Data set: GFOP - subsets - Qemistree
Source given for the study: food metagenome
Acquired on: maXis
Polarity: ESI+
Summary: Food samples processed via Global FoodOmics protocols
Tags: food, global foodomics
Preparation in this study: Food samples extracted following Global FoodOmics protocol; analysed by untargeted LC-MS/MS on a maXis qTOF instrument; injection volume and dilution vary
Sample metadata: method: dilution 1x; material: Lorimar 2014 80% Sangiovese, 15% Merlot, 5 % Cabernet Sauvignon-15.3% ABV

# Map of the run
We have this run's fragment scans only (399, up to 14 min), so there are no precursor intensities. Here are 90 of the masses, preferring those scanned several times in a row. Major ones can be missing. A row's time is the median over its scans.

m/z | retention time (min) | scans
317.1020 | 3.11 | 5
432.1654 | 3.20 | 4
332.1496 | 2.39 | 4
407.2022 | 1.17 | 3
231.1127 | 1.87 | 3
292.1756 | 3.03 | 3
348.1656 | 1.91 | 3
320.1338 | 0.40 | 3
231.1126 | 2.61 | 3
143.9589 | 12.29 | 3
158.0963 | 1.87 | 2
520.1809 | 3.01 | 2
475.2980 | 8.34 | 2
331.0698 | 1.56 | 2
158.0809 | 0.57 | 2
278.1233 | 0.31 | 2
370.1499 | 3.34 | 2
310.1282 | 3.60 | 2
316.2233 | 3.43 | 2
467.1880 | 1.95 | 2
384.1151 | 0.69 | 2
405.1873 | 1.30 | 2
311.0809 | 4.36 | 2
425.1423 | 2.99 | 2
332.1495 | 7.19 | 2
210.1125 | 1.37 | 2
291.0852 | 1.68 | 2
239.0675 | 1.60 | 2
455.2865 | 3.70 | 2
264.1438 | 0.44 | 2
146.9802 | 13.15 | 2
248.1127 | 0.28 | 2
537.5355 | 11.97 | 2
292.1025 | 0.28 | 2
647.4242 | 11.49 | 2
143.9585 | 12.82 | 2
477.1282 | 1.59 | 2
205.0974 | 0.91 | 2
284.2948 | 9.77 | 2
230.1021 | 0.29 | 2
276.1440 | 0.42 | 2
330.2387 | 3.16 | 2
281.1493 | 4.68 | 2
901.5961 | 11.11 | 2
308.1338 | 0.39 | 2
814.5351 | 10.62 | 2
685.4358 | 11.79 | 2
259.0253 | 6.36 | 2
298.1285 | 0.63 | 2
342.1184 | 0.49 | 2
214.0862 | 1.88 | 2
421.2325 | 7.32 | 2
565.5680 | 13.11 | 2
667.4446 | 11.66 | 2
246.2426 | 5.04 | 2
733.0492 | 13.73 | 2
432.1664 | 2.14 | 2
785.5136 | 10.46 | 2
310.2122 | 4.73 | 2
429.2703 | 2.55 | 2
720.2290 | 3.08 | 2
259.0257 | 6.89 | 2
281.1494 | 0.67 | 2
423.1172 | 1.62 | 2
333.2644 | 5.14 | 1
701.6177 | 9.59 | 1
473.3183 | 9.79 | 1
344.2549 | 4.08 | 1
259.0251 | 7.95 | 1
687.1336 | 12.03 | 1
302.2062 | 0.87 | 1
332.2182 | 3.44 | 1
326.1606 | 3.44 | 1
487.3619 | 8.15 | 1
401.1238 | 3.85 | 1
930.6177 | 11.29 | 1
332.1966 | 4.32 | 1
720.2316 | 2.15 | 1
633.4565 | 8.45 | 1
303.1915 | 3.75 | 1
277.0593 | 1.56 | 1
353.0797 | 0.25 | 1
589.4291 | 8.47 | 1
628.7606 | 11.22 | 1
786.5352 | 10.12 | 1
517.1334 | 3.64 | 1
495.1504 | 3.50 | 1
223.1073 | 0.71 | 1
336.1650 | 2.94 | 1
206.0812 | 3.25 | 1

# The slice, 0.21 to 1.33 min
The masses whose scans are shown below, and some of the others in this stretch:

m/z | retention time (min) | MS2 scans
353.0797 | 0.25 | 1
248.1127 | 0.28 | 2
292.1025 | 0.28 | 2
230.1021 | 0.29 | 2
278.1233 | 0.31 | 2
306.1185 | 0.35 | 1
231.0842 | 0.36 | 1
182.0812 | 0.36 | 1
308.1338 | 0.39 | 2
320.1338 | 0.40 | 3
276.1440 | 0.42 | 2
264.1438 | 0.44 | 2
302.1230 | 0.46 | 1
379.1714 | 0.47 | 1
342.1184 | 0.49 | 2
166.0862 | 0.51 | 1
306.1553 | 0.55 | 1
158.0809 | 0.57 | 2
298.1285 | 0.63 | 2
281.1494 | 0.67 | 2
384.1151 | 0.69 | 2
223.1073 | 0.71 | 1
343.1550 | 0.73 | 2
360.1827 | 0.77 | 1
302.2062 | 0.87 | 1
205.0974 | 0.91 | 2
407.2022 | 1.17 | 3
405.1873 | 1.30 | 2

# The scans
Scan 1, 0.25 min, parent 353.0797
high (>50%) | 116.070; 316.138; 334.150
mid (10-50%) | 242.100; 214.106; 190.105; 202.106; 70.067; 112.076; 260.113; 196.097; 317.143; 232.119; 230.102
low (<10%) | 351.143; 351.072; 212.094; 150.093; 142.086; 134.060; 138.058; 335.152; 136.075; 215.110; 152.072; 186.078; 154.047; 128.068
Low-mass fragments fit 142.086 C7H12NO2+, 116.070 C5H10NO2+, 112.076 C6H10NO+.

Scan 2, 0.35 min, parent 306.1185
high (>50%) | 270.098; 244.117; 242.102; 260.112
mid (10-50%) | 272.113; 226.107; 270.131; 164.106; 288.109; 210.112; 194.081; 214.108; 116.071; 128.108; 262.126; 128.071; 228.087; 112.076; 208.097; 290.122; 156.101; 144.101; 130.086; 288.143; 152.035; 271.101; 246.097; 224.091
Ion formula C12H20NO8+; adduct and structure open. Confidence 1.00.
Peaks:
  288.109 C12H18NO7+ loss of H2O
  270.098 C12H16NO6+ loss of 2 H2O
  260.112 C11H18NO6+ loss of CH2O2
  246.097 C10H16NO6+ loss of C2H4O2
  244.117 C11H18NO5+ loss of CH2O3
  242.102 C11H16NO5+ loss of CH2O2 + H2O
  228.087 C10H14NO5+ loss of C2H6O3
  226.107 C11H16NO4+ loss of CH4O4
  224.091 C11H14NO4+
  214.108 C10H16NO4+ loss of C2H4O4
  210.112 C11H16NO3+ loss of CH4O5
  208.097 C11H14NO3+
  194.081 C10H12NO3+
  164.106 C10H14NO+ loss of C2H6O7
  144.101 C7H14NO2+ loss of C5H6O6
  130.086 C6H12NO2+ loss of C6H8O6
  128.108 C7H14NO+ loss of C5H6O7
  128.071 C6H10NO2+ loss of C6H10O6
  116.071 C5H10NO2+ loss of C7H10O6
  112.076 C6H10NO+ loss of C6H10O7

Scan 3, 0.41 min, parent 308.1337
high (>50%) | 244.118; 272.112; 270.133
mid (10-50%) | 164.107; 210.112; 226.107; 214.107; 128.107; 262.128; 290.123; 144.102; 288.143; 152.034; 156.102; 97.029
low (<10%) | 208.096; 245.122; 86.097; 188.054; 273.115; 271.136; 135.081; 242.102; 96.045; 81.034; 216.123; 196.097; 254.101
C12H22NO8+; most likely C12H21NO8 as [M+H]+. No structure assigned. Confidence 0.95. Likely class: Carboxylic acids and derivatives.
Peaks:
  290.123 C12H20NO7+ loss of H2O
  272.112 C12H18NO6+ loss of 2 H2O
  262.128 C11H20NO6+ loss of CH2O2
  254.101 C12H16NO5+ loss of 3 H2O
  244.118 C11H18NO5+ loss of CH2O2 + H2O
  242.102 C11H16NO5+
  226.107 C11H16NO4+
  216.123 C10H18NO4+ loss of C2H4O4
  214.107 C10H16NO4+ loss of C2H6O4
  210.112 C11H16NO3+
  208.096 C11H14NO3+
  196.097 C10H14NO3+
  188.054 C7H10NO5+ loss of C5H12O3
  164.107 C10H14NO+
  156.102 C8H14NO2+ loss of C4H8O6
  152.034 C7H6NO3+
  144.102 C7H14NO2+ loss of C5H8O6
  135.081 C9H11O+
  128.107 C7H14NO+ loss of C5H8O7
  97.029 C5H5O2+
  96.045 C5H6NO+
  86.097 C5H12N+
  81.034 C5H5O+
Candidates for C12H21NO8 [M+H]+, with the chance of each:
  0.17 CC(C)CC(NC(=O)C1OC(O)C(O)C(O)C1O)C(=O)O (in silico)
  0.04 CC(C)CC(NC(=O)C(O)C(O)C(O)C(O)C=O)C(=O)O (in silico)
  0.79 something else

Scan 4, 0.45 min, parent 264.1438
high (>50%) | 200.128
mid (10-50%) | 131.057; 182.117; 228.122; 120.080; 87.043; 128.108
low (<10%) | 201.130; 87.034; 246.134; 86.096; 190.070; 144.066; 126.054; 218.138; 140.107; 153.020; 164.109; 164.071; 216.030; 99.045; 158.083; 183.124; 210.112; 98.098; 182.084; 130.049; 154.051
C11H22NO6+; most likely C11H21NO6 as [M+H]+. No structure assigned. Confidence 0.97. Likely class: Carboxylic acids and derivatives.
Peaks:
  246.134 C11H20NO5+ loss of H2O
  228.122 C11H18NO4+ loss of 2 H2O
  218.138 C10H20NO4+ loss of CH2O2
  200.128 C10H18NO3+ loss of CH2O2 + H2O
  190.070 C7H12NO5+ loss of C4H10O
  182.117 C10H16NO2+
  144.066 C6H10NO3+ loss of C5H12O3
  128.108 C7H14NO+ loss of C4H8O5
  126.054 C6H8NO2+
  120.080 C8H10N+
  86.096 C5H12N+ loss of C6H10O6
Candidates for C11H21NO6 [M+H]+, with the chance of each:
  0.19 CC(C)CC(NCC(=O)C(O)C(O)CO)C(=O)O
  0.16 CC(C)CC(NCC1(O)OCC(O)C1O)C(=O)O (in silico)
  0.65 something else

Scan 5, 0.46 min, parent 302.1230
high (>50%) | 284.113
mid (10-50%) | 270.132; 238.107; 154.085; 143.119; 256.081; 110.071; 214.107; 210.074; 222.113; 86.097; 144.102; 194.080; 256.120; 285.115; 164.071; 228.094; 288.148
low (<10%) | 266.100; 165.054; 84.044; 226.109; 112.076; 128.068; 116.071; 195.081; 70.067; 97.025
Ion formula C13H20NO7+; adduct and structure open. Confidence 0.94.
Peaks:
  284.113 C13H18NO6+ loss of H2O
  256.081 C11H14NO6+ loss of C2H6O
  238.107 C12H16NO4+ loss of CH2O2 + H2O
  222.113 C12H16NO3+ loss of CH4O4
  214.107 C10H16NO4+ loss of C3H4O3
  165.054 C9H9O3+ loss of C4H11NO4
  164.071 C9H10NO2+ loss of C4H10O5
  154.085 C8H12NO2+ loss of C5H8O5
  144.102 C7H14NO2+ loss of C6H6O5
  116.071 C5H10NO2+ loss of C8H10O5
  112.076 C6H10NO+ loss of C7H10O6
  86.097 C5H12N+
  84.044 C4H6NO+

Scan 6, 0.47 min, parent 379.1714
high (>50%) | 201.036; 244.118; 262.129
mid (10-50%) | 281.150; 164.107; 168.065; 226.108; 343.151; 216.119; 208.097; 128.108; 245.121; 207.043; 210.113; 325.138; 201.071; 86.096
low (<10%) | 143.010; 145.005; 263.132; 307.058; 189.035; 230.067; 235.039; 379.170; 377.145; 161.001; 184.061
Best ion formula, uncertain: C15H27N2O9+. Another ion of the same compound would help confirm this. Confidence 0.61.
Peaks:
  379.170 C15H27N2O9+ (precursor)
  343.151 C15H23N2O7+ loss of 2 H2O
  325.138 C15H21N2O6+ loss of 3 H2O
  281.150 C14H21N2O4+
  262.129 C11H20NO6+ loss of C4H7NO3
  244.118 C11H18NO5+ loss of C4H9NO4
  226.108 C11H16NO4+ loss of C4H11NO5
  210.113 C11H16NO3+ loss of C4H11NO6
  208.097 C11H14NO3+
  201.071 C4H13N2O7+ loss of C11H14O2
  189.035 C2H9N2O8+ loss of C13H18O
  184.061 C8H10NO4+ loss of C7H17NO5
  168.065 C8H10NO3+
  164.107 C10H14NO+
  86.096 C5H12N+

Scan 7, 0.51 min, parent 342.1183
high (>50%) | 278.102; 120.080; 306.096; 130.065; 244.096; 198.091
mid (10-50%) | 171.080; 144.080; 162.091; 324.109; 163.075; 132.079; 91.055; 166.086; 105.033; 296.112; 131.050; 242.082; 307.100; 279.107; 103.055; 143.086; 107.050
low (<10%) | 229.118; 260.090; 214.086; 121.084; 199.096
C15H20NO8+; most likely C15H19NO8 as [M+H]+. No structure assigned. Confidence 0.99. Likely class: Carboxylic acids and derivatives.
Peaks:
  306.096 C15H16NO6+ loss of 2 H2O
  296.112 C14H18NO6+ loss of CH2O2
  278.102 C14H16NO5+ loss of CH2O2 + H2O
  260.090 C14H14NO4+
  244.096 C14H14NO3+
  242.082 C14H12NO3+
  214.086 C13H12NO2+
  198.091 C13H12NO+
  171.080 C12H11O+ loss of C3H9NO7
  166.086 C9H12NO2+ loss of C6H8O6
  163.075 C10H11O2+ loss of C5H9NO6
  162.091 C10H12NO+ loss of C5H8O7
  144.080 C10H10N+ loss of C5H10O8
  143.086 C11H11+ loss of C4H9NO8
  131.050 C9H7O+
  130.065 C9H8N+
  120.080 C8H10N+
  107.050 C7H7O+
  105.033 C7H5O+
  103.055 C8H7+
  91.055 C7H7+
Candidates for C15H19NO8 [M+H]+, with the chance of each:
  0.13 O=C(O)C(Cc1ccccc1)NCC(=O)C(O)C(O)C(O)C(=O)O
  0.11 O=C(O)C(Cc1ccccc1)NC(=O)C1OC(O)C(O)C(O)C1O (in silico)
  0.76 something else

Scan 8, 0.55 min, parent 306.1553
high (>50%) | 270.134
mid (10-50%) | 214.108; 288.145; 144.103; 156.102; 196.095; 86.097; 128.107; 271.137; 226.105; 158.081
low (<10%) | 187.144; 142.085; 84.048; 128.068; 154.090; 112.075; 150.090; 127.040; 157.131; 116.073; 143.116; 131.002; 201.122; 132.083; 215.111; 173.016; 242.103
C13H24NO7+; most likely C13H23NO7 as [M+H]+. No structure assigned. Confidence 0.94. Likely class: Carboxylic acids and derivatives.
Peaks:
  288.145 C13H22NO6+ loss of H2O
  270.134 C13H20NO5+ loss of 2 H2O
  214.108 C10H16NO4+ loss of C3H8O3
  158.081 C7H12NO3+ loss of C6H12O4
  156.102 C8H14NO2+ loss of C5H10O5
  150.090 C9H12NO+
  144.103 C7H14NO2+ loss of C6H10O5
  128.107 C7H14NO+ loss of C6H10O6
  127.040 C6H7O3+ loss of C7H17NO4
  112.075 C6H10NO+ loss of C7H14O6
  86.097 C5H12N+
Candidates for C13H23NO7 [M+H]+, with the chance of each:
  0.15 CCOC(=O)C1CCCN1CC(=O)C(O)C(O)C(O)CO (in silico)
  0.03 CCOC(=O)C1CCCN1CC1(O)OC(CO)C(O)C1O (in silico)
  0.03 CCOC(=O)C1CCCN1CC1(O)OCC(O)C(O)C1O (in silico)
  0.79 something else

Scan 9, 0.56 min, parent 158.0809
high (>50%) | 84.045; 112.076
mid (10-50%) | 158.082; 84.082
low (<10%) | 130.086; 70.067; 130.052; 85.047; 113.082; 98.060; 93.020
Ion formula C7H12NO3+; adduct and structure open. Confidence 1.00.
Peaks:
  158.082 C7H12NO3+ (precursor)
  130.086 C6H12NO2+ loss of CO
  112.076 C6H10NO+ loss of CH2O2
  98.060 C5H8NO+ loss of C2H4O2
  84.045 C4H6NO+ loss of C3H6O2
Candidates for C7H11NO3 [M+H]+, with the chance of each:
  0.13 1-ethyl-5-oxopyrrolidine-2-carboxylic acid, CCN1C(=O)CCC1C(=O)O
  0.87 something else

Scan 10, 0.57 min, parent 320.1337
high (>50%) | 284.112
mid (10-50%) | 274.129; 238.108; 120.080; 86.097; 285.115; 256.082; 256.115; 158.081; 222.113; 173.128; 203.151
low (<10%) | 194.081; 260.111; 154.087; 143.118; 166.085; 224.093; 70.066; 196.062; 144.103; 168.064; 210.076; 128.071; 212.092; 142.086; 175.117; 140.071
C13H22NO8+; most likely C13H21NO8 as [M+H]+. No structure assigned. Confidence 0.91. Likely class: Carboxylic acids and derivatives.
Peaks:
  284.112 C13H18NO6+ loss of 2 H2O
  274.129 C12H20NO6+ loss of CH2O2
  256.082 C11H14NO6+
  238.108 C12H16NO4+
  212.092 C10H14NO4+ loss of C3H8O4
  210.076 C10H12NO4+
  194.081 C10H12NO3+
  158.081 C7H12NO3+ loss of C6H10O5
  154.087 C8H12NO2+ loss of C5H10O6
  142.086 C7H12NO2+ loss of C6H10O6
  140.071 C7H10NO2+ loss of C6H12O6
  128.071 C6H10NO2+ loss of C7H12O6
  120.080 C8H10N+
  86.097 C5H12N+
Candidates for C13H21NO8 [M+H]+, with the chance of each:
  0.15 CCOC(=O)C1CCCN1C(=O)C1OC(O)C(O)C(O)C1O (in silico)
  0.85 something else

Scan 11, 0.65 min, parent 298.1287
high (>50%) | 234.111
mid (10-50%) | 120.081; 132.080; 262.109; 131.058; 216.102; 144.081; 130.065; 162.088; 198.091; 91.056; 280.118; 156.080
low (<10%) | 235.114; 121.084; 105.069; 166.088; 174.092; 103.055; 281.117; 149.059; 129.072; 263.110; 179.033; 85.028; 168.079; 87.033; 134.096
C14H20NO6+; most likely C14H19NO6 as [M+H]+. No structure assigned. Confidence 0.98. Likely class: Carboxylic acids and derivatives.
Peaks:
  280.118 C14H18NO5+ loss of H2O
  234.111 C13H16NO3+ loss of CH2O2 + H2O
  216.102 C13H14NO2+
  198.091 C13H12NO+
  174.092 C11H12NO+ loss of C3H8O5
  156.080 C11H10N+
  149.059 C9H9O2+ loss of C5H11NO4
  144.081 C10H10N+ loss of C4H10O6
  132.080 C9H10N+ loss of C5H10O6
  130.065 C9H8N+ loss of C5H12O6
  120.081 C8H10N+ loss of C6H10O6
  105.069 C8H9+ loss of C6H11NO6
  103.055 C8H7+ loss of C6H13NO6
Candidates for C14H19NO6 [M+H]+, with the chance of each:
  0.28 O=C(O)C(Cc1ccccc1)NCC1(O)OCC(O)C1O
  0.05 O=CC(NC(Cc1ccccc1)C(=O)O)C(O)C(O)CO (in silico)
  0.03 O=C(O)C(Cc1ccccc1)N=CC(O)C(O)C(O)CO (in silico)
  0.64 something else

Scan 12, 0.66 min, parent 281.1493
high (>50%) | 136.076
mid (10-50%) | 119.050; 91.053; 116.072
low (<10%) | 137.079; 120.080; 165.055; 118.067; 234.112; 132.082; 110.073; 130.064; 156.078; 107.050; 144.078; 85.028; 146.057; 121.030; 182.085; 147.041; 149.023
C14H21N2O4+; most likely C14H20N2O4 as [M+H]+. No structure assigned. Confidence 0.97. Likely class: Carboxylic acids and derivatives.
Peaks:
  234.112 C13H16NO3+ loss of CH5NO
  165.055 C9H9O3+ loss of C5H12N2O
  136.076 C8H10NO+ loss of C6H11NO3
  120.080 C8H10N+ loss of C6H11NO4
  119.050 C8H7O+ loss of C6H14N2O3
  91.053 C7H7+ loss of C7H14N2O4
Candidates for C14H20N2O4 [M+H]+, with the chance of each:
  0.11 CCCC(N)C(=O)NC(Cc1ccc(O)cc1)C(=O)O
  0.05 Tyrosyl-Valine, CC(C)C(NC(=O)C(N)Cc1ccc(O)cc1)C(=O)O
  0.03 CCC(CN)C(=O)NC(Cc1ccc(O)cc1)C(=O)O
  0.81 something else

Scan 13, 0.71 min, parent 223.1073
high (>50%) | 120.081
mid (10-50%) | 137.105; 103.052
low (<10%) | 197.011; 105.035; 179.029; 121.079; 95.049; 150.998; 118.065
C11H15N2O3+; most likely C11H14N2O3 as [M+H]+. No structure assigned. Confidence 0.98.
Peaks:
  120.081 C8H10N+ loss of C3H5NO3
  118.065 C8H8N+ loss of C3H7NO3
  95.049 C6H7O+ loss of C5H8N2O2
Candidates for C11H14N2O3 [M+H]+, with the chance of each:
  0.30 Glycyl-phenylalanine, NCC(=O)NC(Cc1ccccc1)C(=O)O
  0.70 something else

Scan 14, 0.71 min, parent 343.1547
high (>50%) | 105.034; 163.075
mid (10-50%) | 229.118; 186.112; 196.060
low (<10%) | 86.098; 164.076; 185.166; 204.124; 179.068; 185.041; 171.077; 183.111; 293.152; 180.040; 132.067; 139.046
[M+H]+ of C20H22O5; a weak lead is Di(propylene glycol) dibenzoate, CC(COCC(C)OC(=O)c1ccccc1)OC(=O)c1ccccc1 or something close to it. Confidence 0.51.
Peaks:
  163.075 C10H11O2+ loss of C10H12O3
  105.034 C7H5O+
Candidates for C20H22O5 [M+H]+, with the chance of each:
  0.31 Di(propylene glycol) dibenzoate, CC(COCC(C)OC(=O)c1ccccc1)OC(=O)c1ccccc1
  0.21 2-(2-benzoyloxypropoxy)propyl benzoate, CC(COC(=O)c1ccccc1)OCC(C)OC(=O)c1ccccc1
  0.08 3-(3-benzoyloxypropoxy)propyl benzoate, O=C(OCCCOCCCOC(=O)c1ccccc1)c1ccccc1
  0.40 something else

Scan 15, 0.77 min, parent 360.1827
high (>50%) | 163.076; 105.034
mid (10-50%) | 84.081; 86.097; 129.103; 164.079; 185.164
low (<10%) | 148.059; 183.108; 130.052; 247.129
[M+NH4]+ of C20H22O5; best candidate, uncertain: Di(propylene glycol) dibenzoate, CC(COCC(C)OC(=O)c1ccccc1)OC(=O)c1ccccc1. Confidence 0.60. Likely class: Benzene and substituted derivatives.
Peaks:
  163.076 C10H11O2+ loss of C10H15NO3
  105.034 C7H5O+
Candidates for C20H22O5 [M+NH4]+, with the chance of each:
  0.60 Di(propylene glycol) dibenzoate, CC(COCC(C)OC(=O)c1ccccc1)OC(=O)c1ccccc1
  0.14 2-(2-benzoyloxypropoxy)propyl benzoate, CC(COC(=O)c1ccccc1)OCC(C)OC(=O)c1ccccc1
  0.06 2-(1-benzoyloxypropan-2-yloxy)propyl benzoate, CC(COC(=O)c1ccccc1)OC(C)COC(=O)c1ccccc1
  0.04 3-(3-benzoyloxypropoxy)propyl benzoate, O=C(OCCCOCCCOC(=O)c1ccccc1)c1ccccc1
  0.16 something else

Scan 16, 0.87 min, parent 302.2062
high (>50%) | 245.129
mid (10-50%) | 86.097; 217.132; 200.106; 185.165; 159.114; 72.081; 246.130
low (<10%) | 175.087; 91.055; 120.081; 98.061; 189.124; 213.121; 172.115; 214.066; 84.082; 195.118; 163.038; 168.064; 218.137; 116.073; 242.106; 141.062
Best ion formula, uncertain: C14H28N3O4+.

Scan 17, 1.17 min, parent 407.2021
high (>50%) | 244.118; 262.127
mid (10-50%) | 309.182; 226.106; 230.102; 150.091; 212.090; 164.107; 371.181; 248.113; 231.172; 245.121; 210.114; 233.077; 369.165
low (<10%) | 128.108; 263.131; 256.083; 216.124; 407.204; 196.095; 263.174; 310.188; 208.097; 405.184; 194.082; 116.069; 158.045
C17H31N2O9+; most likely C17H30N2O9 as [M+H]+. No structure assigned. Confidence 0.98. Likely class: Carboxylic acids and derivatives.
Peaks:
  407.204 C17H31N2O9+ (precursor)
  371.181 C17H27N2O7+ loss of 2 H2O
  309.182 C16H25N2O4+
  262.127 C11H20NO6+ loss of C6H11NO3
  248.113 C10H18NO6+ loss of C7H13NO3
  244.118 C11H18NO5+ loss of C6H13NO4
  233.077 C8H13N2O6+ loss of C9H18O3
  230.102 C10H16NO5+ loss of C7H15NO4
  226.106 C11H16NO4+ loss of C6H15NO5
  216.124 C10H18NO4+ loss of C7H13NO5
  210.114 C14H14N2+•
  208.097 C11H14NO3+
  164.107 C10H14NO+
  158.045 C6H8NO4+
  150.091 C9H12NO+

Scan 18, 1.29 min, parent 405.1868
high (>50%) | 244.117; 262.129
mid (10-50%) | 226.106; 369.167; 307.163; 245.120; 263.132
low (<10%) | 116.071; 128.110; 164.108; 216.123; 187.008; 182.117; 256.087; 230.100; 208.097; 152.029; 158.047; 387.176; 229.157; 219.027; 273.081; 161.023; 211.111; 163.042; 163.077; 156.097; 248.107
C17H29N2O9+; most likely C17H28N2O9 as [M+H]+. No structure assigned. Confidence 0.94. Likely class: Carboxylic acids and derivatives.
Peaks:
  387.176 C17H27N2O8+ loss of H2O
  369.167 C17H25N2O7+ loss of 2 H2O
  262.129 C11H20NO6+ loss of C6H9NO3
  244.117 C11H18NO5+ loss of C6H11NO4
  226.106 C11H16NO4+ loss of C6H13NO5
  216.123 C10H18NO4+ loss of C7H11NO5
  211.111 C15H15O+
  208.097 C11H14NO3+ loss of C6H15NO6
  182.117 C10H16NO2+
  161.023 C9H5O3+
  116.071 C5H10NO2+

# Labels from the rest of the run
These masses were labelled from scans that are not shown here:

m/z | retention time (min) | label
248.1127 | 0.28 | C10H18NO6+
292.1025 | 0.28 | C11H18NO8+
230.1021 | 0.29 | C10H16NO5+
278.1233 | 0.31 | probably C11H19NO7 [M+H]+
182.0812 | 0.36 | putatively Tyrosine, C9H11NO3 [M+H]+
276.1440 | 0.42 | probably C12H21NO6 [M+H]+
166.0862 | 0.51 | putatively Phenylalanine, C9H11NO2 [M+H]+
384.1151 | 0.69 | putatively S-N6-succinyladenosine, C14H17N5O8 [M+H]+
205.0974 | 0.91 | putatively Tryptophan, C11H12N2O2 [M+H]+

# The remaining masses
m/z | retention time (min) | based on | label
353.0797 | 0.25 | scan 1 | no label
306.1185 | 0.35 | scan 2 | C12H20NO8+
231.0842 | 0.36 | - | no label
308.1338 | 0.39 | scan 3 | probably C12H21NO8 [M+H]+
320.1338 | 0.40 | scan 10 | probably C13H21NO8 [M+H]+
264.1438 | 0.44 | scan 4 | probably C11H21NO6 [M+H]+
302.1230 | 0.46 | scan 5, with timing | probably [M+H-H2O]+ of the molecule that gives 320.1338 (C13H21NO8)
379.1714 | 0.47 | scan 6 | tentatively C15H27N2O9+
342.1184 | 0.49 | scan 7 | probably C15H19NO8 [M+H]+
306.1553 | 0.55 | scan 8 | probably C13H23NO7 [M+H]+
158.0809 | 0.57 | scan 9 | C7H12NO3+
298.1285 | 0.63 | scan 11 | probably C14H19NO6 [M+H]+
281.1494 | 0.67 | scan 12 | probably C14H20N2O4 [M+H]+
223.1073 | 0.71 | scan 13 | probably C11H14N2O3 [M+H]+
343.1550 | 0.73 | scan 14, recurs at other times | tentatively Di(propylene glycol) dibenzoate or an isomer, C20H22O5 [M+H]+, usually a lab contaminant (perhaps background, or a peak's tail)
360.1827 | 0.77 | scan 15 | tentatively Di(propylene glycol) dibenzoate, C20H22O5 [M+NH4]+, usually a lab contaminant
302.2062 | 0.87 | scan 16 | tentatively C14H28N3O4+
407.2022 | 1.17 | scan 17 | probably C17H30N2O9 [M+H]+
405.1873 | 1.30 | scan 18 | probably C17H28N2O9 [M+H]+

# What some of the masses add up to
- At 0.40 min, 2 masses probably come from one molecule, C13H21NO8: 320.1338 [M+H]+ and 302.1230 [M+H-H2O]+.